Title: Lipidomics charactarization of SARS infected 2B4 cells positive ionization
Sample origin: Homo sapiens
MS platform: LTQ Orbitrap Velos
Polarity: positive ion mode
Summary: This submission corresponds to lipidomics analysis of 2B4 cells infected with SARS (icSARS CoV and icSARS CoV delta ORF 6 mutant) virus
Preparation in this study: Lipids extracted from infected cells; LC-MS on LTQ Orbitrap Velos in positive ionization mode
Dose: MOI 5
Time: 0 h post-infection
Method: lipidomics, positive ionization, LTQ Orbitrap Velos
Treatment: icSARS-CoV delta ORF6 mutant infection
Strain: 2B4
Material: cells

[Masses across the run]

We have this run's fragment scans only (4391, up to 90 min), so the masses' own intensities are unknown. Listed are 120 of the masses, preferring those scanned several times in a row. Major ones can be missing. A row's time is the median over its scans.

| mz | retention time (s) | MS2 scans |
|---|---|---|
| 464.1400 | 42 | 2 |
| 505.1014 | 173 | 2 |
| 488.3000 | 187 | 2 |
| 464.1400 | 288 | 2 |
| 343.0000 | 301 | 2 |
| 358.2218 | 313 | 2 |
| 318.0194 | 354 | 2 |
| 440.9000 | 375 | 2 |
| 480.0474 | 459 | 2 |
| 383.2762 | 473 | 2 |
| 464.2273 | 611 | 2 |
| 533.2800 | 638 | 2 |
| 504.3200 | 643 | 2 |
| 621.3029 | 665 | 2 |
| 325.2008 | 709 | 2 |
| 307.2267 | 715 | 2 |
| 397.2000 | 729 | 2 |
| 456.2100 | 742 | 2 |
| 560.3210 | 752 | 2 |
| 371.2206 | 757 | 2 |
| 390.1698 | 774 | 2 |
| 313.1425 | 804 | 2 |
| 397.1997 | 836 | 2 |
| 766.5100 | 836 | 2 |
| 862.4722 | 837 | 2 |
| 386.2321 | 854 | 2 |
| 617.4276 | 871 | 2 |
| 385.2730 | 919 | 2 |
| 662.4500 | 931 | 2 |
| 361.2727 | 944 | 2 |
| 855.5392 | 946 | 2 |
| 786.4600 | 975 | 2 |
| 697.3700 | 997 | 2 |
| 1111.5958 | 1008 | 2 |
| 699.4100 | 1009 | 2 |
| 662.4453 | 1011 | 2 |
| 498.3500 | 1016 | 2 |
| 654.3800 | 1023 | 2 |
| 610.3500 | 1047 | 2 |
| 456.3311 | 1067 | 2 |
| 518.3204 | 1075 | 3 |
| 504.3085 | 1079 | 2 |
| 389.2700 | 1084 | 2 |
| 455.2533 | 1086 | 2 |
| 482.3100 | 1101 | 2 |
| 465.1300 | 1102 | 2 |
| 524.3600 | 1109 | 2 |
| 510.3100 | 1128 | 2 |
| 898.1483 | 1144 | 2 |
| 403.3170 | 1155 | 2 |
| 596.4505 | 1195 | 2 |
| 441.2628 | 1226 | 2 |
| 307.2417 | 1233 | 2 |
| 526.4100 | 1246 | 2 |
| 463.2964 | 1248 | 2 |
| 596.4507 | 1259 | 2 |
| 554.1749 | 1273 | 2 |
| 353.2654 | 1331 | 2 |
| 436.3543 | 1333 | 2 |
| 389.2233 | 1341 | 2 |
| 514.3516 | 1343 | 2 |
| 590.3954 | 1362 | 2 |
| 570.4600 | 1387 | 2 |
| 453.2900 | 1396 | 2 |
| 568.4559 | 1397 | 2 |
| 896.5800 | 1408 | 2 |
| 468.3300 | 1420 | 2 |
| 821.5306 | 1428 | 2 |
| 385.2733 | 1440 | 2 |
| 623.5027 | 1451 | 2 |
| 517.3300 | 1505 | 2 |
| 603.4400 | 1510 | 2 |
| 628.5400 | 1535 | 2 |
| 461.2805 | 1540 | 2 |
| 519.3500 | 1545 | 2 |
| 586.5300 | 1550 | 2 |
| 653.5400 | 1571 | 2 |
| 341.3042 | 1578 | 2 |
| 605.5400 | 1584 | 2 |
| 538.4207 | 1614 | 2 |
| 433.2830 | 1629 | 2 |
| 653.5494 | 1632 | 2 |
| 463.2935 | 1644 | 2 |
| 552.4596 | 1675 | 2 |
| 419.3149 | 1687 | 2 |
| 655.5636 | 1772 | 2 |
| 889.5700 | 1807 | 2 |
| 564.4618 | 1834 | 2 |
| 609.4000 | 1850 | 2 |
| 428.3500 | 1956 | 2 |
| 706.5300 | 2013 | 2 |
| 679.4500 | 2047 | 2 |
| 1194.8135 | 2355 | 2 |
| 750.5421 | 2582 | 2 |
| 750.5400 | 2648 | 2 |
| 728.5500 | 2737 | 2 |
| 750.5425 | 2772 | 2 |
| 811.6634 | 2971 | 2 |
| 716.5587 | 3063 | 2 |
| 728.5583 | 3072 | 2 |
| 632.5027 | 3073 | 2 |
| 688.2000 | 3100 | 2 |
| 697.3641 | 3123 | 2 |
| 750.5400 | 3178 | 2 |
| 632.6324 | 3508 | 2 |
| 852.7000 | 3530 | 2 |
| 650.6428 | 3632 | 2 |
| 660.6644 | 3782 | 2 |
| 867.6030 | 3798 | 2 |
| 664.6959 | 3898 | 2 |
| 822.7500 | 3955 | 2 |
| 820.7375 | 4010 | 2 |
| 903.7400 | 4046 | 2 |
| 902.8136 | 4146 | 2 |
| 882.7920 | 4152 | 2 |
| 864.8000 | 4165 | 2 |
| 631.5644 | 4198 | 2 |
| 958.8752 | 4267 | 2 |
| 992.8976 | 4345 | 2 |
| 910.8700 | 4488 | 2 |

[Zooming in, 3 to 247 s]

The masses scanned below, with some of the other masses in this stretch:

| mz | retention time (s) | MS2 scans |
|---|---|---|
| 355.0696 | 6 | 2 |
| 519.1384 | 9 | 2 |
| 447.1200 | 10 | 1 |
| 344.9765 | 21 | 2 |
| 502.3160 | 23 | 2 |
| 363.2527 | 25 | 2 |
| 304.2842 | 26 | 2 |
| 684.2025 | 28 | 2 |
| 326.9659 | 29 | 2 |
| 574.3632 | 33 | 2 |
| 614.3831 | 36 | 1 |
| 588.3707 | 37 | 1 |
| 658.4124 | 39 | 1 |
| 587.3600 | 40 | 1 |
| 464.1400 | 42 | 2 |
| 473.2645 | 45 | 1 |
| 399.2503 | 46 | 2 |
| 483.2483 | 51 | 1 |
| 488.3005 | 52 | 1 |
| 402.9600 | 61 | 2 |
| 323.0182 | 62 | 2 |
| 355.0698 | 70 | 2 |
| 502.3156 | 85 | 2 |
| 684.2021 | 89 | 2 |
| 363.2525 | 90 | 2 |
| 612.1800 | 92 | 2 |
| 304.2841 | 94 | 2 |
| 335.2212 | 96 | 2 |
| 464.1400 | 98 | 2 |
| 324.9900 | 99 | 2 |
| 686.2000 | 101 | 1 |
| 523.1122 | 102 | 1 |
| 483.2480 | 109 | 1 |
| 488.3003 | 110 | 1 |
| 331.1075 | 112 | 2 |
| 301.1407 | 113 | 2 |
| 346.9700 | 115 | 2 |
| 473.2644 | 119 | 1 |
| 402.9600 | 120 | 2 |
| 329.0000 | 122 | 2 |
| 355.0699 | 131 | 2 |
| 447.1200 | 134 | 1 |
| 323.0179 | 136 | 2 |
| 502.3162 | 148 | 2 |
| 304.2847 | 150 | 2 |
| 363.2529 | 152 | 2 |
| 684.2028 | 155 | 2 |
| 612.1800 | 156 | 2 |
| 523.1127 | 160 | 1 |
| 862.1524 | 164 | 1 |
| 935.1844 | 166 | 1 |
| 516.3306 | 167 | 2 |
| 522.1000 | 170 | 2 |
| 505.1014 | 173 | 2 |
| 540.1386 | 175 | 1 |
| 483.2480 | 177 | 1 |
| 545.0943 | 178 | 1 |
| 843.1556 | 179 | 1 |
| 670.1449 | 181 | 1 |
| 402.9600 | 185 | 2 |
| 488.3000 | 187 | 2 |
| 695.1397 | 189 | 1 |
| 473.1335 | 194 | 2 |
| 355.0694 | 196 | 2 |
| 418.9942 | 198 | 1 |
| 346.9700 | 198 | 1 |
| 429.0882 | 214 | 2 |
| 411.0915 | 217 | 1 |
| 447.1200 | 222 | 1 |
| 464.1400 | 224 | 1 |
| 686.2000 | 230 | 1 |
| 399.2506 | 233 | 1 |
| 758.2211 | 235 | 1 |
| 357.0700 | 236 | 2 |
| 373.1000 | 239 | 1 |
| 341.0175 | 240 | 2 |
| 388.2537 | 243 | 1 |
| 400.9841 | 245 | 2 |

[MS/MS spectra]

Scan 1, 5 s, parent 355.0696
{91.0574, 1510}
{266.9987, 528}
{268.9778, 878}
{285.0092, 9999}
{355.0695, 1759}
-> Likely siloxane background ion.

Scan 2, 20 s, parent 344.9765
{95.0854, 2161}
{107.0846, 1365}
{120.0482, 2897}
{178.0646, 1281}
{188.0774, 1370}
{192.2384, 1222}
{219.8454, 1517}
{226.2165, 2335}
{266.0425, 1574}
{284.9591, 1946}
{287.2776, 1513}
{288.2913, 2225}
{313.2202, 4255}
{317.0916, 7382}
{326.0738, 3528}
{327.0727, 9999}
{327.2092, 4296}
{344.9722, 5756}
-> By mass alone: 107.0846 C8H11+, 95.0854 C7H11+.

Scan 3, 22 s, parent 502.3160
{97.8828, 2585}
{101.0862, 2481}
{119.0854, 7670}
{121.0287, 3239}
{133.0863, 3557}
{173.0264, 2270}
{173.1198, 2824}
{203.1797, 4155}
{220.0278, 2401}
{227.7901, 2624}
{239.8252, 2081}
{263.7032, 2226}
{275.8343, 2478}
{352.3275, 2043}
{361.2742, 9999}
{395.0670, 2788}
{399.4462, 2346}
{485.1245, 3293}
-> Tentative composition C29H44NO6+. This scan alone may not settle the call.
Peak formulas, by exact mass:
  119.0854 C9H11+
  121.0287 C7H5O2+
  173.1198 C12H15N+•
  203.1797 C15H23+
  361.2742 C23H37O3+

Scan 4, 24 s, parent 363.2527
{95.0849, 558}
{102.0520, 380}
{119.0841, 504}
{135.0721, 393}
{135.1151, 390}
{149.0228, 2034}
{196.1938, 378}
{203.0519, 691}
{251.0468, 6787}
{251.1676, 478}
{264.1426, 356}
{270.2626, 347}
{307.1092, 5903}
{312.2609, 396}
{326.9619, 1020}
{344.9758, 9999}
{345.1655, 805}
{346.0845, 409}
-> Tentative composition C22H35O4+. Some main peaks are unassigned, so the spectrum may be mixed.

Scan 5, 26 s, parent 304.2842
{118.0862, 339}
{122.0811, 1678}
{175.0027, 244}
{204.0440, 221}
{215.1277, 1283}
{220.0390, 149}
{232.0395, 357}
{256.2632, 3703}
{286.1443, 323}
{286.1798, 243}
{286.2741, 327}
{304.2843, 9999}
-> Tentatively N,N-bis(2-hydroxyethyl)tridecan-1-amine oxide, CCCCCCCCCCCCC[N+]([O-])(CCO)CCO or a related isomer (C17H37NO3, [M+H]+). Likely class: Organonitrogen compounds.
Peak formulas, by exact mass:
  118.0862 C5H12NO2+
  122.0811 C4H12NO3+
  256.2632 C16H34NO+ (loss of CH4O2)
  286.2741 C17H36NO2+ (loss of H2O)
  304.2843 C17H38NO3+ precursor

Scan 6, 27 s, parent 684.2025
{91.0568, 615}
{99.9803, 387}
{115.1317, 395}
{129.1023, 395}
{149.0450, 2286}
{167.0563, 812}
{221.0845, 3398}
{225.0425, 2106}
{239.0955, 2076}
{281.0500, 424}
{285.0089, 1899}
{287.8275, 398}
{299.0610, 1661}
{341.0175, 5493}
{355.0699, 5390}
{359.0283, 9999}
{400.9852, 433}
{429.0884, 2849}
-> Likely siloxane background ion.

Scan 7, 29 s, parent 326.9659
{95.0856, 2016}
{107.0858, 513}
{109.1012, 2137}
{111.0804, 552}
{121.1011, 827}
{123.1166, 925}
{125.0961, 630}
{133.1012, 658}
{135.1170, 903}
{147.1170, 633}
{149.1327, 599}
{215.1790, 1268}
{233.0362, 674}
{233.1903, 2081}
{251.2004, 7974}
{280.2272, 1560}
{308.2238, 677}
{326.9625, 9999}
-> By mass alone: 125.0961 C8H13O+, 123.1166 C9H15+, 121.1011 C9H13+, 111.0804 C7H11O+, 109.1012 C8H13+, 107.0858 C8H11+, 95.0856 C7H11+.

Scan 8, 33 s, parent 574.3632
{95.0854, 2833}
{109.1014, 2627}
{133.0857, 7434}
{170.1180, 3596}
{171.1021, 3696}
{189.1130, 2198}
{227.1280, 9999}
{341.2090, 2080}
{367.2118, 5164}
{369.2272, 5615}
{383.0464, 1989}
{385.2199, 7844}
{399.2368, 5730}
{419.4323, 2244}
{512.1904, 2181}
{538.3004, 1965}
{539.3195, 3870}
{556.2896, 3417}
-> By mass alone: 171.1021 C9H15O3+, 170.1180 C9H16NO2+, 109.1014 C8H13+, 95.0854 C7H11+.

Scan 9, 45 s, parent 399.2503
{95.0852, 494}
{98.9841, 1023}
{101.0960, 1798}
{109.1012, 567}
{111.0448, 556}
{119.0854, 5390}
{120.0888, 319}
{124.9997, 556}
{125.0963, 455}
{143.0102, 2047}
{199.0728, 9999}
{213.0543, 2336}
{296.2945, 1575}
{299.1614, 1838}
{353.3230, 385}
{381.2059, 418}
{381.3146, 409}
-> [M+H]+ of C18H39O7P; best candidate, uncertain: Tri(butoxyethyl)phosphate, CCCCOCCOP(=O)(OCCOCCCC)OCCOCCCC. Likely class: Organic phosphoric acids and derivatives.
Candidates for C18H39O7P [M+H]+, with the chance of each:
  Tri(butoxyethyl)phosphate, CCCCOCCOP(=O)(OCCOCCCC)OCCOCCCC, p=0.61
  tris[1-(2-methylpropoxy)ethyl] phosphate, CC(C)COC(C)OP(=O)(OC(C)OCC(C)C)OC(C)OCC(C)C, p=0.05
  tris[2-(2-methylpropoxy)ethyl] phosphate, CC(C)COCCOP(=O)(OCCOCC(C)C)OCCOCC(C)C, p=0.03
  none of these, p=0.31
Peak formulas, by exact mass:
  95.0852 C7H11+
  98.9841 H4O4P+
  101.0960 C6H13O+
  109.1012 C8H13+
  111.0448 C6H7O2+
  119.0854 C9H11+
  124.9997 C2H6O4P+
  125.0963 C8H13O+
  143.0102 C2H8O5P+
  199.0728 C6H16O5P+
  299.1614 C12H28O6P+

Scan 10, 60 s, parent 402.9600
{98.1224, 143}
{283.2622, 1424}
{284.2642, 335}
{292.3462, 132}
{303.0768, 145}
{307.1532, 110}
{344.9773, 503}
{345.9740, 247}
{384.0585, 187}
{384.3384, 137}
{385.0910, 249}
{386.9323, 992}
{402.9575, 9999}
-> Likely inorganic or metal-containing ion. This scan alone may not settle the call.

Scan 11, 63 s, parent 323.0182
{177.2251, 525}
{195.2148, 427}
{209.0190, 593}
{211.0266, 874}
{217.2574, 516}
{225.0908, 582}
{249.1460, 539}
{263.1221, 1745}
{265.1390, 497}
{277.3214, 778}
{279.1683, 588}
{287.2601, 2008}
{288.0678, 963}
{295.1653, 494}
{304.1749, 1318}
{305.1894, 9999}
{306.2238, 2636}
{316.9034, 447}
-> Tentative composition C9H13N2O7P2+. Some main peaks are unassigned, so the spectrum may be mixed.

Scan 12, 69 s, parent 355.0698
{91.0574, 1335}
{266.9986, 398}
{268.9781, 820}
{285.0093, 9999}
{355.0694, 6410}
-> Likely siloxane background ion.

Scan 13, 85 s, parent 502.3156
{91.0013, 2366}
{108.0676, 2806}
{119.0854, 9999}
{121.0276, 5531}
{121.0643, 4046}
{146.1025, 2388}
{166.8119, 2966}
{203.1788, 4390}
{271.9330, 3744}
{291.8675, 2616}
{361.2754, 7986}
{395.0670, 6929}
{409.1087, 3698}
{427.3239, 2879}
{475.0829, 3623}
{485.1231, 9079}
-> Tentative composition C29H44NO6+. This scan alone may not settle the call.

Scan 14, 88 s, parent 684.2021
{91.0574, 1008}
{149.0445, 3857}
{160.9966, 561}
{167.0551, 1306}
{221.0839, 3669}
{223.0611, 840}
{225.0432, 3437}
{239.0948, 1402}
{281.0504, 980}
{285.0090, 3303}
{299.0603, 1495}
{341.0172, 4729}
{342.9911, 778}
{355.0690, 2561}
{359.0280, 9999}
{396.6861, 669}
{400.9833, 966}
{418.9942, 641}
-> Likely siloxane background ion.

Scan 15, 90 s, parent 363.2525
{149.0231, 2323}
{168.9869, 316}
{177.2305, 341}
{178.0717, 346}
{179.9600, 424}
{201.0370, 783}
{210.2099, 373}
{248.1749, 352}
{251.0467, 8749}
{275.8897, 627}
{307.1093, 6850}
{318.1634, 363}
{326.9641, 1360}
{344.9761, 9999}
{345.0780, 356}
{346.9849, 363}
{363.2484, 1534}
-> Tentative composition C22H35O4+. Some main peaks are unassigned, so the spectrum may be mixed.

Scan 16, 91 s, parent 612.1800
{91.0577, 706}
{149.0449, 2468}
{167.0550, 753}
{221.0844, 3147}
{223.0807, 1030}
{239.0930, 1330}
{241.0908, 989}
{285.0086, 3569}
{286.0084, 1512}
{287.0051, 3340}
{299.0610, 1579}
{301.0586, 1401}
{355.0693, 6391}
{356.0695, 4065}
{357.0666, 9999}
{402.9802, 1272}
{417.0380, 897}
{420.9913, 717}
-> Likely siloxane background ion. This scan alone may not settle the call.

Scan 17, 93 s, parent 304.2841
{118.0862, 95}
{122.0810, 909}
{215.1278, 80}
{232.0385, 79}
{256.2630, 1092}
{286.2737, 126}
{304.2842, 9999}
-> Tentatively N,N-bis(2-hydroxyethyl)tridecan-1-amine oxide, CCCCCCCCCCCCC[N+]([O-])(CCO)CCO or a related isomer (C17H37NO3, [M+H]+).
Candidates for C17H37NO3 [M+H]+, with the chance of each:
  N,N-bis(2-hydroxyethyl)tridecan-1-amine oxide, CCCCCCCCCCCCC[N+]([O-])(CCO)CCO, p=0.39
  none of these, p=0.61
Peak formulas, by exact mass:
  118.0862 C5H12NO2+
  122.0810 C4H12NO3+
  256.2630 C16H34NO+ (loss of CH4O2)
  286.2737 C17H36NO2+ (loss of H2O)
  304.2842 C17H38NO3+ precursor

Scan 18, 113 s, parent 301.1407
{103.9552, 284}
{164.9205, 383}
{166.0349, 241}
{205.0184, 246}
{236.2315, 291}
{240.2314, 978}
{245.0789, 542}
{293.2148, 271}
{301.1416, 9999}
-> Tentative composition C16H22NaO4+.

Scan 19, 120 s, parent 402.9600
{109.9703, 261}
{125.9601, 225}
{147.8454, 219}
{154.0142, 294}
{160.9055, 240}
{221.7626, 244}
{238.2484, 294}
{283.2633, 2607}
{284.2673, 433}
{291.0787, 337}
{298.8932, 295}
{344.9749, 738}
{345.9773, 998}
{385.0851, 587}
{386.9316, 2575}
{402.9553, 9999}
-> Likely inorganic or metal-containing ion. This scan alone may not settle the call.

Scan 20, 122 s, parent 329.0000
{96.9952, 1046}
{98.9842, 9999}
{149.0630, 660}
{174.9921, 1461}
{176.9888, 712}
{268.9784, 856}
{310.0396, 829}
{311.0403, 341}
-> Tentatively sultiame, NS(=O)(=O)c1ccc(N2CCCCS2(=O)=O)cc1 or a related isomer (C10H14N2O4S2, [M+K]+).
Candidates for C10H14N2O4S2 [M+K]+, with the chance of each:
  sultiame, NS(=O)(=O)c1ccc(N2CCCCS2(=O)=O)cc1, p=0.43
  none of these, p=0.57
Peak formulas, by exact mass:
  96.9952 CH5O3S+
  98.9842 C2H4KO2+
  149.0630 C6H13O2S+
  176.9888 C6H6KN2S+

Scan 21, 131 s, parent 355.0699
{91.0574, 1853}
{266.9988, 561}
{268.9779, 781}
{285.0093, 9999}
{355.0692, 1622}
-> Likely siloxane background ion.

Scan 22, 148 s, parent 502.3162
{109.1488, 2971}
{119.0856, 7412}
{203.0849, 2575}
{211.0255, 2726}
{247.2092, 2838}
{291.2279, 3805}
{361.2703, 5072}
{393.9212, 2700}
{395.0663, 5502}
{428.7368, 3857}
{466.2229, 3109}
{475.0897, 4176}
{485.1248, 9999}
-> Tentative composition C29H44NO6+. This scan alone may not settle the call.

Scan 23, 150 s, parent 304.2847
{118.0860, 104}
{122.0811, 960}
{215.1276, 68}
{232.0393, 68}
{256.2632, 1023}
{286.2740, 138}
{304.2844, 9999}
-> Tentatively N,N-bis(2-hydroxyethyl)tridecan-1-amine oxide, CCCCCCCCCCCCC[N+]([O-])(CCO)CCO or a related isomer (C17H37NO3, [M+H]+). Likely class: Organonitrogen compounds.
Candidates for C17H37NO3 [M+H]+, with the chance of each:
  N,N-bis(2-hydroxyethyl)tridecan-1-amine oxide, CCCCCCCCCCCCC[N+]([O-])(CCO)CCO, p=0.39
  none of these, p=0.61
Peak formulas, by exact mass:
  118.0860 C5H12NO2+
  122.0811 C4H12NO3+
  256.2632 C16H34NO+ (loss of CH4O2)
  286.2740 C17H36NO2+ (loss of H2O)
  304.2844 C17H38NO3+ precursor

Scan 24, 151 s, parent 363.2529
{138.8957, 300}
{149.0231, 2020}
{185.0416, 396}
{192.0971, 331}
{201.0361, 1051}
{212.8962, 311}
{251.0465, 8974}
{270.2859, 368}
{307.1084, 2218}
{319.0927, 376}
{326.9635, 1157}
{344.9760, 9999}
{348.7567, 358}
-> Tentative composition C22H35O4+. Some main peaks are unassigned, so the spectrum may be mixed.

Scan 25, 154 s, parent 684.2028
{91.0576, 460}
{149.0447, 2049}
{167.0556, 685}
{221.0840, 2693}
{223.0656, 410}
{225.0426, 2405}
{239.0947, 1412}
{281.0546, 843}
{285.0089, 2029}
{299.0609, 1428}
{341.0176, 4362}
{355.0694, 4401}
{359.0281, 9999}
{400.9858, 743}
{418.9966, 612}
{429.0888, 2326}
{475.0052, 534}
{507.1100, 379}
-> Likely siloxane background ion.

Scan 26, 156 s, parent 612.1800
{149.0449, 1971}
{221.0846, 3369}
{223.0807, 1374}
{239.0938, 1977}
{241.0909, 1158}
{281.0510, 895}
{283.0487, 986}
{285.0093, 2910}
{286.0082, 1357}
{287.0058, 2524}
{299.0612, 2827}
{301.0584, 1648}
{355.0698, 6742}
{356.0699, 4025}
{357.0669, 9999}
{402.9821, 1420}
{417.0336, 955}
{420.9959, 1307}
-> Likely siloxane background ion. This scan alone may not settle the call.

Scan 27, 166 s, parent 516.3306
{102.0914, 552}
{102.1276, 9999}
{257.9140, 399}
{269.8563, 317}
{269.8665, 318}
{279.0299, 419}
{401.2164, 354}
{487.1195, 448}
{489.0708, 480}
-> By mass alone: 102.1276 C6H16N+, 102.0914 C5H12NO+. Candidate ion formulas, none certain: C30H46NO6+ 0.48.

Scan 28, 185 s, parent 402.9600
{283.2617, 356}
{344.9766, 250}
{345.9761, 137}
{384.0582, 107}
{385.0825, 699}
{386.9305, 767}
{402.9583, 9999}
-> Likely inorganic or metal-containing ion. This scan alone may not settle the call.

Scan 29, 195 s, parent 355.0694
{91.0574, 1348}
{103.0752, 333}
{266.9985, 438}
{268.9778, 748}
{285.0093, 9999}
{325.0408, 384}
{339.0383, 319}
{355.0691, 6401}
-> Likely siloxane background ion.

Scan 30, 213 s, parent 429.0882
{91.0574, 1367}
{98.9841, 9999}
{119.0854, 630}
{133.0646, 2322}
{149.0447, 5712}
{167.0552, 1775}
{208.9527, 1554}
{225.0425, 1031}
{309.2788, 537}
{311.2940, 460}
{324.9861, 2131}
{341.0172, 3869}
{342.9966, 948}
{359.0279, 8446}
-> Likely siloxane background ion.

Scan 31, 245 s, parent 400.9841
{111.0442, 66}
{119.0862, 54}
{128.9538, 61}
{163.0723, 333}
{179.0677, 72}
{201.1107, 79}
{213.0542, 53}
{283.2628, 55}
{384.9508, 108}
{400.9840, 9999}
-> By mass alone: 119.0862 C9H11+, 111.0442 C6H7O2+.

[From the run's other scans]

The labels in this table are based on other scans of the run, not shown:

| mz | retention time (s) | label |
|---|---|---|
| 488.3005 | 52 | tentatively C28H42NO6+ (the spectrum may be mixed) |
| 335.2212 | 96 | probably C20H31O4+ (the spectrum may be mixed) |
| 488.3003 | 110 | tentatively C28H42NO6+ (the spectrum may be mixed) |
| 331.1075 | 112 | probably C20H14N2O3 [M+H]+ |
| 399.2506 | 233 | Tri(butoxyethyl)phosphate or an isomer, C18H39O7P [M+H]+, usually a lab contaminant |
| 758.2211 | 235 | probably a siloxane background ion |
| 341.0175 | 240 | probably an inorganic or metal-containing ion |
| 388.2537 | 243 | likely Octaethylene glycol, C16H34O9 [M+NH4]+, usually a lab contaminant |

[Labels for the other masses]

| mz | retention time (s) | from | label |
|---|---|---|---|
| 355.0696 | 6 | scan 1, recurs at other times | probably a siloxane background ion (perhaps background, or a peak's tail) |
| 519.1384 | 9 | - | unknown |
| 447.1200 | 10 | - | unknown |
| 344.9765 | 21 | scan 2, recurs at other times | unknown (perhaps background, or a peak's tail) |
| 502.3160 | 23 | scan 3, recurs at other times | tentatively C29H44NO6+ (perhaps background, or a peak's tail) |
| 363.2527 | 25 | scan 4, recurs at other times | tentatively C22H35O4+ (the spectrum may be mixed) (perhaps background, or a peak's tail) |
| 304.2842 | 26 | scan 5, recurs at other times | tentatively N,N-bis(2-hydroxyethyl)tridecan-1-amine oxide or an isomer, C17H37NO3 [M+H]+, usually a lab contaminant (perhaps background, or a peak's tail) |
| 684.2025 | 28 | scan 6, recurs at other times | probably a siloxane background ion (perhaps background, or a peak's tail) |
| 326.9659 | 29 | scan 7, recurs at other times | unknown (perhaps background, or a peak's tail) |
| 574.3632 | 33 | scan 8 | unknown |
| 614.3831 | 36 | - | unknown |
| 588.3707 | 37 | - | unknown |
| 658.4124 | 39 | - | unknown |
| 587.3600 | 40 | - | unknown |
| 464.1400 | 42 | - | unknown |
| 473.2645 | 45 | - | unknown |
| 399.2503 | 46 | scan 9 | tentatively Tri(butoxyethyl)phosphate, C18H39O7P [M+H]+, usually a lab contaminant |
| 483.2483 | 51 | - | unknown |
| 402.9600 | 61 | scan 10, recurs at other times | probably an inorganic or metal-containing ion (perhaps background, or a peak's tail) |
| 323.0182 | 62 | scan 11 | tentatively C9H13N2O7P2+ (the spectrum may be mixed) |
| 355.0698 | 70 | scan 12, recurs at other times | probably a siloxane background ion (perhaps background, or a peak's tail) |
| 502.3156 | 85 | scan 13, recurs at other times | tentatively C29H44NO6+ (perhaps background, or a peak's tail) |
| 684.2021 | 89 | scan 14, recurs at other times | probably a siloxane background ion (perhaps background, or a peak's tail) |
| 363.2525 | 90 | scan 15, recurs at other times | tentatively C22H35O4+ (the spectrum may be mixed) (perhaps background, or a peak's tail) |
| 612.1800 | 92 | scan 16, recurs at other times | probably a siloxane background ion (perhaps background, or a peak's tail) |
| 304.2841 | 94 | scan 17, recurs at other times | tentatively N,N-bis(2-hydroxyethyl)tridecan-1-amine oxide or an isomer, C17H37NO3 [M+H]+, usually a lab contaminant (perhaps background, or a peak's tail) |
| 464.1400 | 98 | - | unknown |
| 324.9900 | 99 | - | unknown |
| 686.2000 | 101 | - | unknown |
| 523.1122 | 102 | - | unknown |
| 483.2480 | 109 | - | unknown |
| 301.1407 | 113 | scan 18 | tentatively C16H22NaO4+ |
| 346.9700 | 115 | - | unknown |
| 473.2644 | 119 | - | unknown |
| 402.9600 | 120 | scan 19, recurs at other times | probably an inorganic or metal-containing ion (perhaps background, or a peak's tail) |
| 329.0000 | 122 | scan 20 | tentatively sultiame or an isomer, C10H14N2O4S2 [M+K]+ |
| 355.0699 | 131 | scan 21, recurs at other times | probably a siloxane background ion (perhaps background, or a peak's tail) |
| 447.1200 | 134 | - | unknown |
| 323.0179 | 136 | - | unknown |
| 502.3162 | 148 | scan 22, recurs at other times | tentatively C29H44NO6+ (perhaps background, or a peak's tail) |
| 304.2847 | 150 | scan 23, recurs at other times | tentatively N,N-bis(2-hydroxyethyl)tridecan-1-amine oxide or an isomer, C17H37NO3 [M+H]+, usually a lab contaminant (perhaps background, or a peak's tail) |
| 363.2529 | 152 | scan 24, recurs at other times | tentatively C22H35O4+ (the spectrum may be mixed) (perhaps background, or a peak's tail) |
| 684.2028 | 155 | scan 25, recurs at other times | probably a siloxane background ion (perhaps background, or a peak's tail) |
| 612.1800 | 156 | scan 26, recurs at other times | probably a siloxane background ion (perhaps background, or a peak's tail) |
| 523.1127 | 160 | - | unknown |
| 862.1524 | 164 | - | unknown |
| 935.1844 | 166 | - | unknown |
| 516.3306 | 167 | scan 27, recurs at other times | unknown (perhaps background, or a peak's tail) |
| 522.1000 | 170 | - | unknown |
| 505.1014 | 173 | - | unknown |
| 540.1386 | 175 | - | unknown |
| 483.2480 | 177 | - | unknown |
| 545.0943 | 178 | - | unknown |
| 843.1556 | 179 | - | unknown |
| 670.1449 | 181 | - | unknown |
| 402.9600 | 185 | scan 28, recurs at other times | probably an inorganic or metal-containing ion (perhaps background, or a peak's tail) |
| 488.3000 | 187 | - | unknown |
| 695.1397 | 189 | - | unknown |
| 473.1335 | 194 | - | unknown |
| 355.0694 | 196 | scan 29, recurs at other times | probably a siloxane background ion (perhaps background, or a peak's tail) |
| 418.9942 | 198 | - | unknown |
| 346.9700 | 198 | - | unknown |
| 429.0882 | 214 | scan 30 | probably a siloxane background ion |
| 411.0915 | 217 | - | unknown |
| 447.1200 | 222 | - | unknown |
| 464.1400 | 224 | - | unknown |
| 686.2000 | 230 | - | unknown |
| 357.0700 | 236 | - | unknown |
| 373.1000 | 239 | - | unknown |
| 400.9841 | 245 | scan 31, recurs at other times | unknown (perhaps background, or a peak's tail) |